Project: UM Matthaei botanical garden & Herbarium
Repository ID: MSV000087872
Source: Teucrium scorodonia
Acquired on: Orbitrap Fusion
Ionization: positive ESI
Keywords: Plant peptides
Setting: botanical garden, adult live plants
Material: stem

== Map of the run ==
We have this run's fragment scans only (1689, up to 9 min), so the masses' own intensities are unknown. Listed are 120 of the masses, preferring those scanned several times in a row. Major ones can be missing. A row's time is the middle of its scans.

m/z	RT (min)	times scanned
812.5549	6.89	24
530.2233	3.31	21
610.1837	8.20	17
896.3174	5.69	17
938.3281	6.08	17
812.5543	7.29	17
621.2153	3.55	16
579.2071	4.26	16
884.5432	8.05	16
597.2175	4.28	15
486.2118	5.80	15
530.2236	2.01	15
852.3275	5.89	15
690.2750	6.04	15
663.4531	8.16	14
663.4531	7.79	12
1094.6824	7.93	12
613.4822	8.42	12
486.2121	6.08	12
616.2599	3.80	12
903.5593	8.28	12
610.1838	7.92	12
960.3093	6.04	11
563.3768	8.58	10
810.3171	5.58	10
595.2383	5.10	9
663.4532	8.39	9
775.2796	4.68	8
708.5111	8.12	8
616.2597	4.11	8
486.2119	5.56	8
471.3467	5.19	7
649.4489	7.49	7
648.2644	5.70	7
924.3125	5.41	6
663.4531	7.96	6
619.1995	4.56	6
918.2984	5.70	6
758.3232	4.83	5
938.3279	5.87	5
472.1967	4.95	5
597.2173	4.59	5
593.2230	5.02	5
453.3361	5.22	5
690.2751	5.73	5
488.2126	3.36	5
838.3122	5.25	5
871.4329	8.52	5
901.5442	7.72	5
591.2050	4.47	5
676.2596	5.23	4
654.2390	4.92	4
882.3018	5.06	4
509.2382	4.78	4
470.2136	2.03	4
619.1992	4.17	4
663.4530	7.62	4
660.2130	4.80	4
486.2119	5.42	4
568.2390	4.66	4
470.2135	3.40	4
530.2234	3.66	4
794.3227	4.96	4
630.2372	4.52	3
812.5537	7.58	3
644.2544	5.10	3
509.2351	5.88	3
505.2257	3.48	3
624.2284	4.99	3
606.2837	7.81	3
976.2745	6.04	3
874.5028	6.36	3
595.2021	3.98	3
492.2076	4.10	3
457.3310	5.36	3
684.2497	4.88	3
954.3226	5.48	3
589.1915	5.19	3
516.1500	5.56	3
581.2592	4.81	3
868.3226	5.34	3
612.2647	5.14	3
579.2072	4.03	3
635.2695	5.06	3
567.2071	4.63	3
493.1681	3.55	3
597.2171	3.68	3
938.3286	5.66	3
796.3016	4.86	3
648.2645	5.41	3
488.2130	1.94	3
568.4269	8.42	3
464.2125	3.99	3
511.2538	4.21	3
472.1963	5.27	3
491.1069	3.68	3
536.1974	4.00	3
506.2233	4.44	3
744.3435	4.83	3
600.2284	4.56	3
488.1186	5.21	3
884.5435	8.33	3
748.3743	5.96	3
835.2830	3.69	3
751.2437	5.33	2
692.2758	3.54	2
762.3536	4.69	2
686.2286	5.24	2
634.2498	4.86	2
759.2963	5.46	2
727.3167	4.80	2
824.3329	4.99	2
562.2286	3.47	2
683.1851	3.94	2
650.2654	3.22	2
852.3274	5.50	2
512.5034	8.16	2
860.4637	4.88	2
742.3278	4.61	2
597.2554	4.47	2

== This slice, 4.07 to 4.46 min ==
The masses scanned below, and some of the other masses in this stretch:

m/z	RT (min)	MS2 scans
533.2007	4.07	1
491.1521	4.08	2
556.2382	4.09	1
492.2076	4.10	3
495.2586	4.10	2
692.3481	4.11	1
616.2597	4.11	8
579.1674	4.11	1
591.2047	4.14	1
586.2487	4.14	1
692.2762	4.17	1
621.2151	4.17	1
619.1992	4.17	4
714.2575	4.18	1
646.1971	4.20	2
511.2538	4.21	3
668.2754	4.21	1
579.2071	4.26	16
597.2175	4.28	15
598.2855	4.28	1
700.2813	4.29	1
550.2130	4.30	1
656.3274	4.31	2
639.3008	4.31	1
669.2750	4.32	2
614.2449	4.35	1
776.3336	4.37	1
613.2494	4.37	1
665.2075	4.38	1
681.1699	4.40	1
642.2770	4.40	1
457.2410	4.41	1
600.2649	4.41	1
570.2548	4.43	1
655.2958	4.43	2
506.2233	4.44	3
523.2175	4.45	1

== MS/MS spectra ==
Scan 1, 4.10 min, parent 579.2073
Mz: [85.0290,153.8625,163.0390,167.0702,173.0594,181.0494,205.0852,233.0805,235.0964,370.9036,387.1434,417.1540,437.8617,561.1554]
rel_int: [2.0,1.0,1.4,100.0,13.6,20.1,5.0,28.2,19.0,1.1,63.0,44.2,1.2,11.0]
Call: The ion is C28H35O13+. Likely class: Lignan glycosides.
Peak formulas, by exact mass: m/z 167.0702 C9H11O3+ | m/z 173.0594 C11H9O2+ | m/z 181.0494 C9H9O4+ | m/z 205.0852 C12H13O3+ | m/z 233.0805 C13H13O4+ | m/z 235.0964 C13H15O4+ | m/z 387.1434 C21H23O7+ | m/z 417.1540 C22H25O8+

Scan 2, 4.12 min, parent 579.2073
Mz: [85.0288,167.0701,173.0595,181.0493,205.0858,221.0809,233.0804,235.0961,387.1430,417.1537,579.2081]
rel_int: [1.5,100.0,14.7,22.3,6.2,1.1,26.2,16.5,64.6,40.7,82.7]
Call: The ion is C28H35O13+. Likely class: Lignan glycosides.
Peak formulas, by exact mass: m/z 167.0701 C9H11O3+ | m/z 173.0595 C11H9O2+ | m/z 181.0493 C9H9O4+ | m/z 205.0858 C12H13O3+ | m/z 233.0804 C13H13O4+ | m/z 235.0961 C13H15O4+ | m/z 387.1430 C21H23O7+ | m/z 417.1537 C22H25O8+ | m/z 579.2081 C28H35O13+ precursor

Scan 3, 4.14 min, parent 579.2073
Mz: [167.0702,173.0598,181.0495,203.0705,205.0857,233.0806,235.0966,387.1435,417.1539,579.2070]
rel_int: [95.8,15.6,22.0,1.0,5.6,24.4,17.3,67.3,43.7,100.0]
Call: The ion is C28H35O13+. Likely class: Lignan glycosides.
Peak formulas, by exact mass: m/z 167.0702 C9H11O3+ | m/z 173.0598 C11H9O2+ | m/z 181.0495 C9H9O4+ | m/z 205.0857 C12H13O3+ | m/z 233.0806 C13H13O4+ | m/z 235.0966 C13H15O4+ | m/z 387.1435 C21H23O7+ | m/z 417.1539 C22H25O8+ | m/z 579.2070 C28H35O13+ precursor

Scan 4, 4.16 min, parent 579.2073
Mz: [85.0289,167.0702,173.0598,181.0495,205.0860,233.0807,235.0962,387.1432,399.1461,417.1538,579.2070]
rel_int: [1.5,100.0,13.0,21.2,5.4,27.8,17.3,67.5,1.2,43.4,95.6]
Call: The ion is C28H35O13+. Likely class: Lignan glycosides.
Peak formulas, by exact mass: m/z 167.0702 C9H11O3+ | m/z 173.0598 C11H9O2+ | m/z 181.0495 C9H9O4+ | m/z 205.0860 C12H13O3+ | m/z 233.0807 C13H13O4+ | m/z 235.0962 C13H15O4+ | m/z 387.1432 C21H23O7+ | m/z 417.1538 C22H25O8+ | m/z 579.2070 C28H35O13+ precursor

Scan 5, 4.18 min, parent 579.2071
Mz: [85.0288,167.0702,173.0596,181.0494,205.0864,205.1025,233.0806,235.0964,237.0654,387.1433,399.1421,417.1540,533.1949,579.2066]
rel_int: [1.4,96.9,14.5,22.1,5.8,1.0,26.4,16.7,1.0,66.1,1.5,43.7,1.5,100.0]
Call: The ion is C28H35O13+. Likely class: Lignan glycosides.
Peak formulas, by exact mass: m/z 167.0702 C9H11O3+ | m/z 173.0596 C11H9O2+ | m/z 181.0494 C9H9O4+ | m/z 205.0864 C12H13O3+ | m/z 233.0806 C13H13O4+ | m/z 235.0964 C13H15O4+ | m/z 387.1433 C21H23O7+ | m/z 417.1540 C22H25O8+ | m/z 579.2066 C28H35O13+ precursor

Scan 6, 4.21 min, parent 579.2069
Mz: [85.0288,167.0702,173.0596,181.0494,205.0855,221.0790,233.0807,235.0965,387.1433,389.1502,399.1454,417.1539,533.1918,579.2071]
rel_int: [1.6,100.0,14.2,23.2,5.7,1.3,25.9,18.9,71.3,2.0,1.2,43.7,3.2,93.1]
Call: The ion is C28H35O13+. Likely class: Lignan glycosides.
Chance of each structure for C28H36O14 [M+H-H2O]+: COc1cc(C2OCC3(OC4OC(CO)C(O)C(O)C4O)C(c4cc(OC)c(O)c(OC)c4)OCC23)cc(OC)c1O: 15% | something else: 85%
Peak formulas, by exact mass: m/z 167.0702 C9H11O3+ | m/z 173.0596 C11H9O2+ | m/z 181.0494 C9H9O4+ | m/z 205.0855 C12H13O3+ | m/z 233.0807 C13H13O4+ | m/z 235.0965 C13H15O4+ | m/z 387.1433 C21H23O7+ | m/z 417.1539 C22H25O8+ | m/z 579.2071 C28H35O13+ precursor

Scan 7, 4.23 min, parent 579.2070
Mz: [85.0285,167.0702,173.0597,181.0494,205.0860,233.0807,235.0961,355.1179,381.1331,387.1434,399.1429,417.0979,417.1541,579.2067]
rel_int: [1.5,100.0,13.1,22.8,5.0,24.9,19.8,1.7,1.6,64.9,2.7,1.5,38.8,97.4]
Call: The ion is C28H35O13+. Likely class: Lignan glycosides.
Peak formulas, by exact mass: m/z 167.0702 C9H11O3+ | m/z 173.0597 C11H9O2+ | m/z 181.0494 C9H9O4+ | m/z 205.0860 C12H13O3+ | m/z 233.0807 C13H13O4+ | m/z 235.0961 C13H15O4+ | m/z 387.1434 C21H23O7+ | m/z 417.1541 C22H25O8+ | m/z 579.2067 C28H35O13+ precursor

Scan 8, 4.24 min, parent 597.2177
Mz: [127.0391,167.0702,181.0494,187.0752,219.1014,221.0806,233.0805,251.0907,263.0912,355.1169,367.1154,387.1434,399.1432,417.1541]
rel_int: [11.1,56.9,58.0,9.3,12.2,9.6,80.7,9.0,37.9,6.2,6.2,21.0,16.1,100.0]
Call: Tentatively COc1cc(C(=O)C2COC(c3cc(OC)c(OC4OC(CO)C(O)C(O)C4O)c(OC)c3)C2CO)cc(OC)c1O or a related isomer (C28H36O14, [M+H]+). Likely class: Lignan glycosides.
Peak formulas, by exact mass: m/z 127.0391 C6H7O3+ | m/z 167.0702 C9H11O3+ | m/z 181.0494 C9H9O4+ | m/z 187.0752 C12H11O2+ | m/z 219.1014 C13H15O3+ | m/z 221.0806 C12H13O4+ | m/z 233.0805 C13H13O4+ | m/z 251.0907 C13H15O5+ | m/z 263.0912 C14H15O5+ | m/z 355.1169 C20H19O6+ | m/z 387.1434 C21H23O7+ | m/z 399.1432 C22H23O7+ | m/z 417.1541 C22H25O8+

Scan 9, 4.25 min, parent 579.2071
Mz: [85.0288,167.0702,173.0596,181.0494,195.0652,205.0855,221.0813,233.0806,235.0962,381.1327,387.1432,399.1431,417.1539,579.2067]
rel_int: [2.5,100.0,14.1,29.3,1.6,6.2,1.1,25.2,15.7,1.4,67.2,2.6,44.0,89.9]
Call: Appears at about the same time as scan 8, and the two masses fit one molecule, C28H36O14, as [M+H]+ there and [M+H-H2O]+ here. That would make the ion C28H35O13+.
Peak formulas, by exact mass: m/z 167.0702 C9H11O3+ | m/z 173.0596 C11H9O2+ | m/z 181.0494 C9H9O4+ | m/z 205.0855 C12H13O3+ | m/z 233.0806 C13H13O4+ | m/z 235.0962 C13H15O4+ | m/z 387.1432 C21H23O7+ | m/z 417.1539 C22H25O8+ | m/z 579.2067 C28H35O13+ precursor

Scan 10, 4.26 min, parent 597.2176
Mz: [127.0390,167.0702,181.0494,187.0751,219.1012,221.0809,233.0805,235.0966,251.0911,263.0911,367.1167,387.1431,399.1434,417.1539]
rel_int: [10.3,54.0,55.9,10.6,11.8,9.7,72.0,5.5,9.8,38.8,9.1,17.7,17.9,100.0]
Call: Tentatively COc1cc(C(=O)C2COC(c3cc(OC)c(OC4OC(CO)C(O)C(O)C4O)c(OC)c3)C2CO)cc(OC)c1O or a related isomer (C28H36O14, [M+H]+). Likely class: Lignan glycosides.
Peak formulas, by exact mass: m/z 127.0390 C6H7O3+ | m/z 167.0702 C9H11O3+ | m/z 181.0494 C9H9O4+ | m/z 187.0751 C12H11O2+ | m/z 219.1012 C13H15O3+ | m/z 221.0809 C12H13O4+ | m/z 233.0805 C13H13O4+ | m/z 235.0966 C13H15O4+ | m/z 251.0911 C13H15O5+ | m/z 263.0911 C14H15O5+ | m/z 387.1431 C21H23O7+ | m/z 399.1434 C22H23O7+ | m/z 417.1539 C22H25O8+

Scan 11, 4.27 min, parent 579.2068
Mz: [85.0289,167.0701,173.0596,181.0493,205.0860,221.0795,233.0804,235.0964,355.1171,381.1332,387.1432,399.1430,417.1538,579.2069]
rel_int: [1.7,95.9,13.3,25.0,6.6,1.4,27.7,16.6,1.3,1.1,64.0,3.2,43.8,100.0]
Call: Appears at about the same time as scan 8, and together they fit one molecule, C28H36O14, as [M+H]+ there and [M+H-H2O]+ here. So this ion is probably C28H35O13+.
Chance of each structure for C28H36O14 [M+H-H2O]+: COc1cc(C2OCC3(OC4OC(CO)C(O)C(O)C4O)C(c4cc(OC)c(O)c(OC)c4)OCC23)cc(OC)c1O: 15% | something else: 85%
Peak formulas, by exact mass: m/z 167.0701 C9H11O3+ | m/z 173.0596 C11H9O2+ | m/z 181.0493 C9H9O4+ | m/z 205.0860 C12H13O3+ | m/z 233.0804 C13H13O4+ | m/z 235.0964 C13H15O4+ | m/z 387.1432 C21H23O7+ | m/z 417.1538 C22H25O8+ | m/z 579.2069 C28H35O13+ precursor

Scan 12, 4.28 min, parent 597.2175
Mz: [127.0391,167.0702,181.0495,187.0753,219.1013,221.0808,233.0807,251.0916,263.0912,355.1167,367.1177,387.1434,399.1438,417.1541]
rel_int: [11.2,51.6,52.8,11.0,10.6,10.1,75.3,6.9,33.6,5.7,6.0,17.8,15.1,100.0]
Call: Tentatively COc1cc(C(=O)C2COC(c3cc(OC)c(OC4OC(CO)C(O)C(O)C4O)c(OC)c3)C2CO)cc(OC)c1O or a related isomer (C28H36O14, [M+H]+). Likely class: Lignan glycosides.
Peak formulas, by exact mass: m/z 127.0391 C6H7O3+ | m/z 167.0702 C9H11O3+ | m/z 181.0495 C9H9O4+ | m/z 187.0753 C12H11O2+ | m/z 219.1013 C13H15O3+ | m/z 221.0808 C12H13O4+ | m/z 233.0807 C13H13O4+ | m/z 251.0916 C13H15O5+ | m/z 263.0912 C14H15O5+ | m/z 355.1167 C20H19O6+ | m/z 387.1434 C21H23O7+ | m/z 399.1438 C22H23O7+ | m/z 417.1541 C22H25O8+

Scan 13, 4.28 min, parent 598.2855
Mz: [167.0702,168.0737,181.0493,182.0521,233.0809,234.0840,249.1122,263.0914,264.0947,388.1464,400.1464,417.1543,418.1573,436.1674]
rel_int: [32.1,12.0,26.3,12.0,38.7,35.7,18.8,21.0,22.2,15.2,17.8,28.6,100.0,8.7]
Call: C29H44NO12+; most likely C29H40O12 as [M+NH4]+. No structure assigned. Likely class: Lignan glycosides. This scan alone may not settle the call.
Peak formulas, by exact mass: m/z 167.0702 C9H11O3+ | m/z 181.0493 C9H9O4+ | m/z 233.0809 C13H13O4+ | m/z 249.1122 C14H17O4+ | m/z 263.0914 C14H15O5+ | m/z 264.0947 C21H12+• | m/z 388.1464 C13H26NO12+ | m/z 400.1464 C14H26NO12+

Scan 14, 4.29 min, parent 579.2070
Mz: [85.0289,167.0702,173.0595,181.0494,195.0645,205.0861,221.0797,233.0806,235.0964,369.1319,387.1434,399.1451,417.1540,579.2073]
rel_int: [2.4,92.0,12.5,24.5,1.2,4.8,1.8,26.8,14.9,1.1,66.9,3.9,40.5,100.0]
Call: Comes out with scan 8, and together they fit one molecule, C28H36O14, as [M+H]+ there and [M+H-H2O]+ here. That would make the ion C28H35O13+.
Peak formulas, by exact mass: m/z 167.0702 C9H11O3+ | m/z 173.0595 C11H9O2+ | m/z 181.0494 C9H9O4+ | m/z 205.0861 C12H13O3+ | m/z 233.0806 C13H13O4+ | m/z 235.0964 C13H15O4+ | m/z 387.1434 C21H23O7+ | m/z 399.1451 C22H23O7+ | m/z 417.1540 C22H25O8+ | m/z 579.2073 C28H35O13+ precursor

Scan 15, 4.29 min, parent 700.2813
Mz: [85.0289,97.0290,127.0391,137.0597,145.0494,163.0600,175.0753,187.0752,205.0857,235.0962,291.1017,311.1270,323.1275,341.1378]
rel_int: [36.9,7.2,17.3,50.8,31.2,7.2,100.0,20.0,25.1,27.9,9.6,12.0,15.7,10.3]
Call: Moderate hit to Pinoresinol diglucoside, COc1cc(C2OCC3C(c4ccc(OC5OC(CO)C(O)C(O)C5O)c(OC)c4)OCC23)ccc1OC1OC(CO)C(O)C(O)C1O; C32H42O16 as [M+NH4]+. The formula is firmer than the structure. Belongs to Lignan glycosides.
Peak formulas, by exact mass: m/z 85.0289 C4H5O2+ | m/z 137.0597 C8H9O2+ | m/z 175.0753 C11H11O2+ | m/z 187.0752 C12H11O2+ | m/z 205.0857 C12H13O3+ | m/z 235.0962 C13H15O4+ | m/z 291.1017 C19H15O3+ | m/z 311.1270 C19H19O4+ | m/z 323.1275 C20H19O4+ | m/z 341.1378 C20H21O5+

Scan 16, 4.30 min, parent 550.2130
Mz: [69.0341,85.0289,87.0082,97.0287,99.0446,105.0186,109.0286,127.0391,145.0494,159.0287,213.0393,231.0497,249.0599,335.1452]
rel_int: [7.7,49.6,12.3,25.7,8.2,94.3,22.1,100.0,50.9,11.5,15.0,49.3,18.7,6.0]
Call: C23H36NO14+; most likely C23H32O14 as [M+NH4]+. No structure assigned. Likely class: Organooxygen compounds.
Peak formulas, by exact mass: m/z 69.0341 C4H5O+ | m/z 85.0289 C4H5O2+ | m/z 87.0082 C3H3O3+ | m/z 97.0287 C5H5O2+ | m/z 99.0446 C5H7O2+ | m/z 105.0186 C3H5O4+ | m/z 109.0286 C6H5O2+ | m/z 127.0391 C6H7O3+ | m/z 145.0494 C6H9O4+ | m/z 159.0287 C6H7O5+ | m/z 213.0393 C9H9O6+ | m/z 231.0497 C9H11O7+ | m/z 249.0599 C9H13O8+

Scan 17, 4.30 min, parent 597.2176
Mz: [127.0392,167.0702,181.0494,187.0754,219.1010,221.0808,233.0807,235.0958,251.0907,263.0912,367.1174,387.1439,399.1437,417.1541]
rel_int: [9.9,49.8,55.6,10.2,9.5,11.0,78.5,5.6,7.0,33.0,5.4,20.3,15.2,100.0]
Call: Tentatively COc1cc(C(=O)C2COC(c3cc(OC)c(OC4OC(CO)C(O)C(O)C4O)c(OC)c3)C2CO)cc(OC)c1O or a related isomer (C28H36O14, [M+H]+). Likely class: Lignan glycosides.
Peak formulas, by exact mass: m/z 127.0392 C6H7O3+ | m/z 167.0702 C9H11O3+ | m/z 181.0494 C9H9O4+ | m/z 187.0754 C12H11O2+ | m/z 219.1010 C13H15O3+ | m/z 221.0808 C12H13O4+ | m/z 233.0807 C13H13O4+ | m/z 235.0958 C13H15O4+ | m/z 251.0907 C13H15O5+ | m/z 263.0912 C14H15O5+ | m/z 387.1439 C21H23O7+ | m/z 399.1437 C22H23O7+ | m/z 417.1541 C22H25O8+

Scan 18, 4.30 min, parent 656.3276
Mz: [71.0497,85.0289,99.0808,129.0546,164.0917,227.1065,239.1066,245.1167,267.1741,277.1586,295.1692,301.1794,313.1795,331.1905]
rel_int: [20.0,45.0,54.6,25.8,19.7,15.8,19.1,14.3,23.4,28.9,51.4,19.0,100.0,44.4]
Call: C32H50NO13+; most likely C32H46O13 as [M+NH4]+. No structure assigned. Likely class: Prenol lipids.
Peak formulas, by exact mass: m/z 71.0497 C4H7O+ | m/z 85.0289 C4H5O2+ | m/z 99.0808 C6H11O+ | m/z 129.0546 C6H9O3+ | m/z 164.0917 C6H14NO4+ | m/z 227.1065 C15H15O2+ | m/z 239.1066 C16H15O2+ | m/z 245.1167 C15H17O3+ | m/z 267.1741 C19H23O+ | m/z 277.1586 C20H21O+ | m/z 295.1692 C20H23O2+ | m/z 301.1794 C19H25O3+ | m/z 313.1795 C20H25O3+ | m/z 331.1905 C20H27O4+

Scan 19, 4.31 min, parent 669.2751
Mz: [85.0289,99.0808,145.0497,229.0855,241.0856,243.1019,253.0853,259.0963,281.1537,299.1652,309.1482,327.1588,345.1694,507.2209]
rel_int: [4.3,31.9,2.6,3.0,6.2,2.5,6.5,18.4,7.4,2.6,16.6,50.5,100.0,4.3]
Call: C32H45O15+; most likely C32H44O15 as [M+H]+. No structure assigned.
Peak formulas, by exact mass: m/z 85.0289 C4H5O2+ | m/z 99.0808 C6H11O+ | m/z 241.0856 C15H13O3+ | m/z 253.0853 C16H13O3+ | m/z 259.0963 C15H15O4+ | m/z 281.1537 C19H21O2+ | m/z 309.1482 C20H21O3+ | m/z 327.1588 C20H23O4+ | m/z 345.1694 C20H25O5+ | m/z 507.2209 C26H35O10+

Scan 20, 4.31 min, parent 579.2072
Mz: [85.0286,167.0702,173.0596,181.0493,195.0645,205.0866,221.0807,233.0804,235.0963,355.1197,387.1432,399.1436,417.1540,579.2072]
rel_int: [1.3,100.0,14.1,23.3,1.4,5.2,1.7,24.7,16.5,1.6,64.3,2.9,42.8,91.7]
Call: Elutes with scan 8, and together they fit one molecule, C28H36O14, as [M+H]+ there and [M+H-H2O]+ here. So this ion is probably C28H35O13+.
Peak formulas, by exact mass: m/z 167.0702 C9H11O3+ | m/z 173.0596 C11H9O2+ | m/z 181.0493 C9H9O4+ | m/z 205.0866 C12H13O3+ | m/z 233.0804 C13H13O4+ | m/z 235.0963 C13H15O4+ | m/z 387.1432 C21H23O7+ | m/z 417.1540 C22H25O8+ | m/z 579.2072 C28H35O13+ precursor

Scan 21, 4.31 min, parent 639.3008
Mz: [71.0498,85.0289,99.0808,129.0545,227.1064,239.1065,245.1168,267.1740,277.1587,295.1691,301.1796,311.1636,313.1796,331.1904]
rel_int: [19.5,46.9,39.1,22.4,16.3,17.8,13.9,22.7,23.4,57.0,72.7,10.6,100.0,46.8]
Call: Elutes with scan 18, and the two masses fit one molecule, C32H46O13, as [M+NH4]+ there and [M+H]+ here. The ion is then C32H47O13+.
Peak formulas, by exact mass: m/z 71.0498 C4H7O+ | m/z 85.0289 C4H5O2+ | m/z 99.0808 C6H11O+ | m/z 129.0545 C6H9O3+ | m/z 227.1064 C15H15O2+ | m/z 239.1065 C16H15O2+ | m/z 245.1168 C15H17O3+ | m/z 267.1740 C19H23O+ | m/z 277.1587 C20H21O+ | m/z 295.1691 C20H23O2+ | m/z 301.1796 C19H25O3+ | m/z 311.1636 C20H23O3+ | m/z 313.1796 C20H25O3+ | m/z 331.1904 C20H27O4+

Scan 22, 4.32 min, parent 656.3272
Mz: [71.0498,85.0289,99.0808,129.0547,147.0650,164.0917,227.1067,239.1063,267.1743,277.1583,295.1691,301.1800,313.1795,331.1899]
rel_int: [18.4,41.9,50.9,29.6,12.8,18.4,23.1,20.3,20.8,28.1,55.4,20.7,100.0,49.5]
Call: C32H50NO13+; most likely C32H46O13 as [M+NH4]+. No structure assigned. Likely class: Prenol lipids.
Peak formulas, by exact mass: m/z 71.0498 C4H7O+ | m/z 85.0289 C4H5O2+ | m/z 99.0808 C6H11O+ | m/z 129.0547 C6H9O3+ | m/z 147.0650 C6H11O4+ | m/z 164.0917 C6H14NO4+ | m/z 227.1067 C15H15O2+ | m/z 239.1063 C16H15O2+ | m/z 267.1743 C19H23O+ | m/z 277.1583 C20H21O+ | m/z 295.1691 C20H23O2+ | m/z 301.1800 C19H25O3+ | m/z 313.1795 C20H25O3+ | m/z 331.1899 C20H27O4+

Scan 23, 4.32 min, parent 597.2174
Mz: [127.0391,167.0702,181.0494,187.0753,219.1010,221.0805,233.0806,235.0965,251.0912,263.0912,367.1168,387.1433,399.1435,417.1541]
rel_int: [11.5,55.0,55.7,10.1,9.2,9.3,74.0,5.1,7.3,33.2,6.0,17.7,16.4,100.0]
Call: Tentatively COc1cc(C(=O)C2COC(c3cc(OC)c(OC4OC(CO)C(O)C(O)C4O)c(OC)c3)C2CO)cc(OC)c1O or a related isomer (C28H36O14, [M+H]+). Likely class: Lignan glycosides.
Peak formulas, by exact mass: m/z 127.0391 C6H7O3+ | m/z 167.0702 C9H11O3+ | m/z 181.0494 C9H9O4+ | m/z 187.0753 C12H11O2+ | m/z 219.1010 C13H15O3+ | m/z 221.0805 C12H13O4+ | m/z 233.0806 C13H13O4+ | m/z 235.0965 C13H15O4+ | m/z 251.0912 C13H15O5+ | m/z 263.0912 C14H15O5+ | m/z 387.1433 C21H23O7+ | m/z 399.1435 C22H23O7+ | m/z 417.1541 C22H25O8+

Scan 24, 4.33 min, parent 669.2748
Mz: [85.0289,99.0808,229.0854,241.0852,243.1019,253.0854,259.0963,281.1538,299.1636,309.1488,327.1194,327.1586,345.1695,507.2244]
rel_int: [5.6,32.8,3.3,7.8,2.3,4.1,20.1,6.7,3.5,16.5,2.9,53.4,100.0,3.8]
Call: C32H45O15+; most likely C32H44O15 as [M+H]+. No structure assigned.
Peak formulas, by exact mass: m/z 85.0289 C4H5O2+ | m/z 99.0808 C6H11O+ | m/z 241.0852 C15H13O3+ | m/z 253.0854 C16H13O3+ | m/z 259.0963 C15H15O4+ | m/z 281.1538 C19H21O2+ | m/z 309.1488 C20H21O3+ | m/z 327.1586 C20H23O4+ | m/z 345.1695 C20H25O5+

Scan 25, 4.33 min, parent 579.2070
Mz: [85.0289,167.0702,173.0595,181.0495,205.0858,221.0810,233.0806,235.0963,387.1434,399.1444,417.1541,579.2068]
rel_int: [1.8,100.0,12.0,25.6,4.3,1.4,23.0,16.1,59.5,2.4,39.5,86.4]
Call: Comes out with scan 8, and together they fit one molecule, C28H36O14, as [M+H]+ there and [M+H-H2O]+ here. The ion is then C28H35O13+.
Peak formulas, by exact mass: m/z 167.0702 C9H11O3+ | m/z 173.0595 C11H9O2+ | m/z 181.0495 C9H9O4+ | m/z 205.0858 C12H13O3+ | m/z 233.0806 C13H13O4+ | m/z 235.0963 C13H15O4+ | m/z 387.1434 C21H23O7+ | m/z 417.1541 C22H25O8+ | m/z 579.2068 C28H35O13+ precursor

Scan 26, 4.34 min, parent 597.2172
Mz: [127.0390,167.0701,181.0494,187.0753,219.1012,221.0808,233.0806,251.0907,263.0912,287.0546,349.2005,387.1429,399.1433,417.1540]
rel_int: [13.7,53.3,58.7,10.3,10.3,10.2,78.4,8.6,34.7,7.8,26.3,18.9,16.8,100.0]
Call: Tentatively COc1cc(C(=O)C2COC(c3cc(OC)c(OC4OC(CO)C(O)C(O)C4O)c(OC)c3)C2CO)cc(OC)c1O or a related isomer (C28H36O14, [M+H]+). Likely class: Lignan glycosides.
Peak formulas, by exact mass: m/z 127.0390 C6H7O3+ | m/z 167.0701 C9H11O3+ | m/z 181.0494 C9H9O4+ | m/z 187.0753 C12H11O2+ | m/z 219.1012 C13H15O3+ | m/z 221.0808 C12H13O4+ | m/z 233.0806 C13H13O4+ | m/z 251.0907 C13H15O5+ | m/z 263.0912 C14H15O5+ | m/z 287.0546 C15H11O6+ | m/z 349.2005 C20H29O5+ | m/z 387.1429 C21H23O7+ | m/z 399.1433 C22H23O7+ | m/z 417.1540 C22H25O8+

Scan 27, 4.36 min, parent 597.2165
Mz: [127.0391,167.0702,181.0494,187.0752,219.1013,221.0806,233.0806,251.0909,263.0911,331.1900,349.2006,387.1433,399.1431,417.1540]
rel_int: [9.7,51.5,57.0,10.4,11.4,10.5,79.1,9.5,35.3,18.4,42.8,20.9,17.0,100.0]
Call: Tentatively COc1cc(C(=O)C2COC(c3cc(OC)c(OC4OC(CO)C(O)C(O)C4O)c(OC)c3)C2CO)cc(OC)c1O or a related isomer (C28H36O14, [M+H]+). Likely class: Lignan glycosides.
Peak formulas, by exact mass: m/z 127.0391 C6H7O3+ | m/z 167.0702 C9H11O3+ | m/z 181.0494 C9H9O4+ | m/z 187.0752 C12H11O2+ | m/z 219.1013 C13H15O3+ | m/z 221.0806 C12H13O4+ | m/z 233.0806 C13H13O4+ | m/z 251.0909 C13H15O5+ | m/z 263.0911 C14H15O5+ | m/z 331.1900 C20H27O4+ | m/z 349.2006 C20H29O5+ | m/z 387.1433 C21H23O7+ | m/z 399.1431 C22H23O7+ | m/z 417.1540 C22H25O8+

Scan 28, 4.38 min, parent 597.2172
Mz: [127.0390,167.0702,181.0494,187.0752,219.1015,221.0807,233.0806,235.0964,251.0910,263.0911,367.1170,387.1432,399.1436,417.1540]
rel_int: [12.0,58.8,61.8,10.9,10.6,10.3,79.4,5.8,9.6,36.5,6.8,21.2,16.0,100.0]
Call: Tentatively COc1cc(C(=O)C2COC(c3cc(OC)c(OC4OC(CO)C(O)C(O)C4O)c(OC)c3)C2CO)cc(OC)c1O or a related isomer (C28H36O14, [M+H]+). Likely class: Lignan glycosides.
Peak formulas, by exact mass: m/z 127.0390 C6H7O3+ | m/z 167.0702 C9H11O3+ | m/z 181.0494 C9H9O4+ | m/z 187.0752 C12H11O2+ | m/z 219.1015 C13H15O3+ | m/z 221.0807 C12H13O4+ | m/z 233.0806 C13H13O4+ | m/z 235.0964 C13H15O4+ | m/z 251.0910 C13H15O5+ | m/z 263.0911 C14H15O5+ | m/z 387.1432 C21H23O7+ | m/z 399.1436 C22H23O7+ | m/z 417.1540 C22H25O8+

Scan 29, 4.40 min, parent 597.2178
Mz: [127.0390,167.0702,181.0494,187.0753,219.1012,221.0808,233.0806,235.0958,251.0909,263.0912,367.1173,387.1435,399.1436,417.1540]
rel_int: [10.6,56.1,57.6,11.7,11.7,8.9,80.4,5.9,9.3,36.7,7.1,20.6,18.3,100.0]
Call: Tentatively COc1cc(C(=O)C2COC(c3cc(OC)c(OC4OC(CO)C(O)C(O)C4O)c(OC)c3)C2CO)cc(OC)c1O or a related isomer (C28H36O14, [M+H]+). Likely class: Lignan glycosides.
Peak formulas, by exact mass: m/z 127.0390 C6H7O3+ | m/z 167.0702 C9H11O3+ | m/z 181.0494 C9H9O4+ | m/z 187.0753 C12H11O2+ | m/z 219.1012 C13H15O3+ | m/z 221.0808 C12H13O4+ | m/z 233.0806 C13H13O4+ | m/z 235.0958 C13H15O4+ | m/z 251.0909 C13H15O5+ | m/z 263.0912 C14H15O5+ | m/z 387.1435 C21H23O7+ | m/z 399.1436 C22H23O7+ | m/z 417.1540 C22H25O8+

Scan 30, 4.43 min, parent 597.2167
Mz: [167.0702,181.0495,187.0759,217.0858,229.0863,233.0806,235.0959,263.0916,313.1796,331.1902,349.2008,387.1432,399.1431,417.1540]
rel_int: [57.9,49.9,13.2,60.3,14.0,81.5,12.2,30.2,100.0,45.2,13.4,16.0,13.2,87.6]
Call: Tentatively COc1cc(C(=O)C2COC(c3cc(OC)c(OC4OC(CO)C(O)C(O)C4O)c(OC)c3)C2CO)cc(OC)c1O or a related isomer (C28H36O14, [M+H]+). Likely class: Lignan glycosides.
Peak formulas, by exact mass: m/z 167.0702 C9H11O3+ | m/z 181.0495 C9H9O4+ | m/z 187.0759 C12H11O2+ | m/z 217.0858 C13H13O3+ | m/z 229.0863 C14H13O3+ | m/z 233.0806 C13H13O4+ | m/z 235.0959 C13H15O4+ | m/z 263.0916 C14H15O5+ | m/z 313.1796 C20H25O3+ | m/z 331.1902 C20H27O4+ | m/z 349.2008 C20H29O5+ | m/z 387.1432 C21H23O7+ | m/z 399.1431 C22H23O7+ | m/z 417.1540 C22H25O8+

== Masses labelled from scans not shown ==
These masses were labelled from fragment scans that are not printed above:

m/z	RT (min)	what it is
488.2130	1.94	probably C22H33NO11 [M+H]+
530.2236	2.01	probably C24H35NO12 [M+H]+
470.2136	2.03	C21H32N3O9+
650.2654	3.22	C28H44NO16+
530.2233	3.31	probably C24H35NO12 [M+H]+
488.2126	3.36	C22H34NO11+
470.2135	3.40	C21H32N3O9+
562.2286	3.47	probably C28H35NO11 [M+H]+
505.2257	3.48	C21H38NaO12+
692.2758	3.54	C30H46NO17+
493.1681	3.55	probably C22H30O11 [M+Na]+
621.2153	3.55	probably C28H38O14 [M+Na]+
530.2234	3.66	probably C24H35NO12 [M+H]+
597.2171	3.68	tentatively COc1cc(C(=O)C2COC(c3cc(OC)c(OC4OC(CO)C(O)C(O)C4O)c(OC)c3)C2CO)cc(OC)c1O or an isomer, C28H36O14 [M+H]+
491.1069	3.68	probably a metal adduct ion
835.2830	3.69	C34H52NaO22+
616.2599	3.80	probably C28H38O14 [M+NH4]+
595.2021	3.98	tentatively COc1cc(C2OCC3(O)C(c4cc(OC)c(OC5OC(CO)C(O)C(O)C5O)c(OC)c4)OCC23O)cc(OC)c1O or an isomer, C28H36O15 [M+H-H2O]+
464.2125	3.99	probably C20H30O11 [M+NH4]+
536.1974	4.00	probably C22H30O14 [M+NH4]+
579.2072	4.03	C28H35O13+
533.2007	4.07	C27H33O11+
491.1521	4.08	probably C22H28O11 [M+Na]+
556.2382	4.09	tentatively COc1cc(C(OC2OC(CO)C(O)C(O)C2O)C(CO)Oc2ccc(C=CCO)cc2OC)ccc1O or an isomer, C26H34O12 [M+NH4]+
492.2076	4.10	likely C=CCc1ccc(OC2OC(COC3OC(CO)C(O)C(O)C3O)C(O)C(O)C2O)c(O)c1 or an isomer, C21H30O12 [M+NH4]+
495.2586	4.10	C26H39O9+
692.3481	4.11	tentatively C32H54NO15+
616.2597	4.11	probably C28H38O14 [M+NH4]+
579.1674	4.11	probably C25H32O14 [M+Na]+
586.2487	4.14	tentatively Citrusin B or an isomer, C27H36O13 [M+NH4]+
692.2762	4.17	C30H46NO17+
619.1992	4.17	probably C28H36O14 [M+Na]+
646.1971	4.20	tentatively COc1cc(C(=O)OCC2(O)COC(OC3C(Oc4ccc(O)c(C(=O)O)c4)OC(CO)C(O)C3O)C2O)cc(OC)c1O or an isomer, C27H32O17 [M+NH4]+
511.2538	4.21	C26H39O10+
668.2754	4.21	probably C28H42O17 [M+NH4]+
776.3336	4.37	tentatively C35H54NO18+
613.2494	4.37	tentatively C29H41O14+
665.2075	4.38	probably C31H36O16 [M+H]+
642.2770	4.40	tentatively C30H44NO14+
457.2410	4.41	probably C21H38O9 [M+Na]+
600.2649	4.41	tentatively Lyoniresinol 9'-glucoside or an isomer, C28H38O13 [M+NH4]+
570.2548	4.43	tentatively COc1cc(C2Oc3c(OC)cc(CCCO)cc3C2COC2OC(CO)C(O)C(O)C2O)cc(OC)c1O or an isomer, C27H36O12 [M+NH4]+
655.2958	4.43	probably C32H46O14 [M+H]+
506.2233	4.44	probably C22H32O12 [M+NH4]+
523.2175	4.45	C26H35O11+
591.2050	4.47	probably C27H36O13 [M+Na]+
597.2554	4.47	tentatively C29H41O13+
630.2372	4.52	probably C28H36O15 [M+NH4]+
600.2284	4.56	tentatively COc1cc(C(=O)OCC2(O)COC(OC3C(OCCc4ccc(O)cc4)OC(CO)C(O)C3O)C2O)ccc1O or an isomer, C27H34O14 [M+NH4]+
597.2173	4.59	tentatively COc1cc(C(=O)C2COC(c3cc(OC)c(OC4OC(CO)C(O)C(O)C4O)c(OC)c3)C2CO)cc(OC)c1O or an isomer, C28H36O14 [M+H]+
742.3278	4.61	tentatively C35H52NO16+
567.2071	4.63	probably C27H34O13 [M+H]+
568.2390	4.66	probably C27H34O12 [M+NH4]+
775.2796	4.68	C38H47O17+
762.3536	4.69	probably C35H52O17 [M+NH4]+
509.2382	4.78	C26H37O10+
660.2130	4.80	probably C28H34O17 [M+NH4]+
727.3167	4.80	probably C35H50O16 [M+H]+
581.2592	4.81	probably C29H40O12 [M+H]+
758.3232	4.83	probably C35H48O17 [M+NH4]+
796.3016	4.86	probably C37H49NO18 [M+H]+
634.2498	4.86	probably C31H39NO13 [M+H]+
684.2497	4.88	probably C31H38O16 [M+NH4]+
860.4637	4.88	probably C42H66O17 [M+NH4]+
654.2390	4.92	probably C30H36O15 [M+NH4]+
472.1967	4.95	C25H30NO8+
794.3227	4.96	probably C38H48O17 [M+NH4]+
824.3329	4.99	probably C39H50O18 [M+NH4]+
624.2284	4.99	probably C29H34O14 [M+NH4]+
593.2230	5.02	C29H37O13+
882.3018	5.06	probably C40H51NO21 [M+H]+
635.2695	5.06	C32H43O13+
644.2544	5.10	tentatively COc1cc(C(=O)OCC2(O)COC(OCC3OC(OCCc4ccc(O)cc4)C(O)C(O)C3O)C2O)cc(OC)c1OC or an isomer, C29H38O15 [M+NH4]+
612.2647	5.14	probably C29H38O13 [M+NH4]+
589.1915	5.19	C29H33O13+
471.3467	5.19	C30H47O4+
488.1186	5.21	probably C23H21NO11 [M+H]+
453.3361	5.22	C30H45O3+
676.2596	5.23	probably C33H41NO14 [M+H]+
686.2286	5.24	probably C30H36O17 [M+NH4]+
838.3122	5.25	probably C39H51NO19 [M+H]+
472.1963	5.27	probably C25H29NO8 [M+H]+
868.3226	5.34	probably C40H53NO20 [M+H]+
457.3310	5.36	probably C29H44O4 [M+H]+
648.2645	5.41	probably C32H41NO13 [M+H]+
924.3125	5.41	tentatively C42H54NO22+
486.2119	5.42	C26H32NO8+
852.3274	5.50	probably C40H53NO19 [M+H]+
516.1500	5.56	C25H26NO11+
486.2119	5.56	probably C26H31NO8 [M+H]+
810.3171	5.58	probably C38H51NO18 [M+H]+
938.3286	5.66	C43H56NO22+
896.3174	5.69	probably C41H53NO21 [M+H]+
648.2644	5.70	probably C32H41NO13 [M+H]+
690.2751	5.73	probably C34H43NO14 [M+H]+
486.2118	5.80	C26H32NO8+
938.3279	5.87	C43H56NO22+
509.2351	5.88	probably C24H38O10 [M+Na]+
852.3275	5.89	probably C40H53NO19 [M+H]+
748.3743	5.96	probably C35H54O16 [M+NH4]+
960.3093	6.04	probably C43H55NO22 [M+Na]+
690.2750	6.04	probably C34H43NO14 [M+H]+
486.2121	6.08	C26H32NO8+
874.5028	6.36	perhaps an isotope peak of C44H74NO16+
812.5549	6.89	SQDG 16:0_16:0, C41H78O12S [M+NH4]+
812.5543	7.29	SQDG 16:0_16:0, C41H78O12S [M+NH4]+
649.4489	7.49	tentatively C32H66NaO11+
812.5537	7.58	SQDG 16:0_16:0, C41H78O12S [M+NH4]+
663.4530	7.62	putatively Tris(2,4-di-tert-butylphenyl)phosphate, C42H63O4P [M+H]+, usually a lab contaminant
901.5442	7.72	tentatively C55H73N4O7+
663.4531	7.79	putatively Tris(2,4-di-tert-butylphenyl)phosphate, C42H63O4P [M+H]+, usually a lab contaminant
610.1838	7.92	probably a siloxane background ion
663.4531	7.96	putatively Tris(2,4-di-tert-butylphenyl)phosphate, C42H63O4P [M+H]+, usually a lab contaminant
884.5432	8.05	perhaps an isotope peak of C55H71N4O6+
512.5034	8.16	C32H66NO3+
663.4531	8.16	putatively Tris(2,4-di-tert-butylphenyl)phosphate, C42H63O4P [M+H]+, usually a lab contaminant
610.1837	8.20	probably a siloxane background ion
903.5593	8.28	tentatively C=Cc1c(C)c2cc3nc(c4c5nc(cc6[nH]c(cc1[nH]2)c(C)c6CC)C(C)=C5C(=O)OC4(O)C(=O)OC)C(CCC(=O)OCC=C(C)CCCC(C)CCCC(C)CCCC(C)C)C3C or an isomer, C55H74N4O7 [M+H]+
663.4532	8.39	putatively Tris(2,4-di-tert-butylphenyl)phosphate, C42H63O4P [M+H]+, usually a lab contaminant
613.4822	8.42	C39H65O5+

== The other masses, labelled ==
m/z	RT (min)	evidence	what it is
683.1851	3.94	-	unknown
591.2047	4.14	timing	probably [M+Na]+ of the molecule that gives 586.2487 (tentatively Citrusin B or an isomer)
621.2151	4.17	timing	probably [M+Na]+ of the molecule that gives 616.2597 (C28H38O14)
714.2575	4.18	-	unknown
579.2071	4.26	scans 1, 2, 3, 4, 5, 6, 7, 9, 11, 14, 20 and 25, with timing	probably [M+H-H2O]+ of the molecule that gives 597.2175 (C28H36O14)
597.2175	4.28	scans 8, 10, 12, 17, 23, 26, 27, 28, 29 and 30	tentatively COc1cc(C(=O)C2COC(c3cc(OC)c(OC4OC(CO)C(O)C(O)C4O)c(OC)c3)C2CO)cc(OC)c1O or an isomer, C28H36O14 [M+H]+
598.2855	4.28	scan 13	probably C29H40O12 [M+NH4]+
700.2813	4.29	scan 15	tentatively Pinoresinol diglucoside or an isomer, C32H42O16 [M+NH4]+
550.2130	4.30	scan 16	probably C23H32O14 [M+NH4]+
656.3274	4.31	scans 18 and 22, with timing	probably [M+NH4]+ of the molecule that gives 639.3008 (C32H46O13)
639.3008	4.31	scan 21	probably C32H46O13 [M+H]+
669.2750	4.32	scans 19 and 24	probably C32H44O15 [M+H]+
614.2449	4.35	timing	probably [M+NH4]+ of the molecule that gives 597.2175 (C28H36O14)
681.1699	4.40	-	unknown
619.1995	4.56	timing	probably [M+Na]+ of the molecule that gives 597.2173 (C28H36O14)
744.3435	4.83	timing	probably [M+NH4]+ of the molecule that gives 727.3167 (C35H50O16)
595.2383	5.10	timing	probably [M+H]+ of the molecule that gives 612.2647 (C29H38O13)
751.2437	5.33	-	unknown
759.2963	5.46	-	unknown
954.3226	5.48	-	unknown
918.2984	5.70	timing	probably [M+Na]+ of the molecule that gives 896.3174 (C41H53NO21)
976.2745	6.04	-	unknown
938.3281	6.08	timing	probably [M+H]+ of the molecule that gives 960.3093 (C43H55NO22)
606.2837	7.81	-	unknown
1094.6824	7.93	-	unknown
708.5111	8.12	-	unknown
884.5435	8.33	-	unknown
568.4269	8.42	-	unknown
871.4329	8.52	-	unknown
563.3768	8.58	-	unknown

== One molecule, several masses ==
- At 4.11 min, 2 masses probably come from one molecule, C28H38O14: 616.2597 [M+NH4]+ and 621.2151 [M+Na]+.
- At 4.14 min, 2 masses probably come from one molecule, tentatively Citrusin B or an isomer (C27H36O13): 586.2487 [M+NH4]+ and 591.2047 [M+Na]+.
- At 4.28 min, 3 masses probably come from one molecule, tentatively COc1cc(C(=O)C2COC(c3cc(OC)c(OC4OC(CO)C(O)C(O)C4O)c(OC)c3)C2CO)cc(OC)c1O or an isomer (C28H36O14): 597.2175 [M+H]+, 614.2449 [M+NH4]+ and 579.2071 [M+H-H2O]+.
- At 4.31 min, 2 masses probably come from one molecule, C32H46O13: 639.3008 [M+H]+ and 656.3274 [M+NH4]+.
- At 4.59 min, 2 masses probably come from one molecule, tentatively COc1cc(C(=O)C2COC(c3cc(OC)c(OC4OC(CO)C(O)C(O)C4O)c(OC)c3)C2CO)cc(OC)c1O or an isomer (C28H36O14): 597.2173 [M+H]+ and 619.1995 [M+Na]+.
- At 4.80 min, 2 masses probably come from one molecule, C35H50O16: 727.3167 [M+H]+ and 744.3435 [M+NH4]+.
- At 5.14 min, 2 masses probably come from one molecule, C29H38O13: 612.2647 [M+NH4]+ and 595.2383 [M+H]+.
- At 5.69 min, 2 masses probably come from one molecule, C41H53NO21: 896.3174 [M+H]+ and 918.2984 [M+Na]+.
- At 6.04 min, 2 masses probably come from one molecule, C43H55NO22: 960.3093 [M+Na]+ and 938.3281 [M+H]+.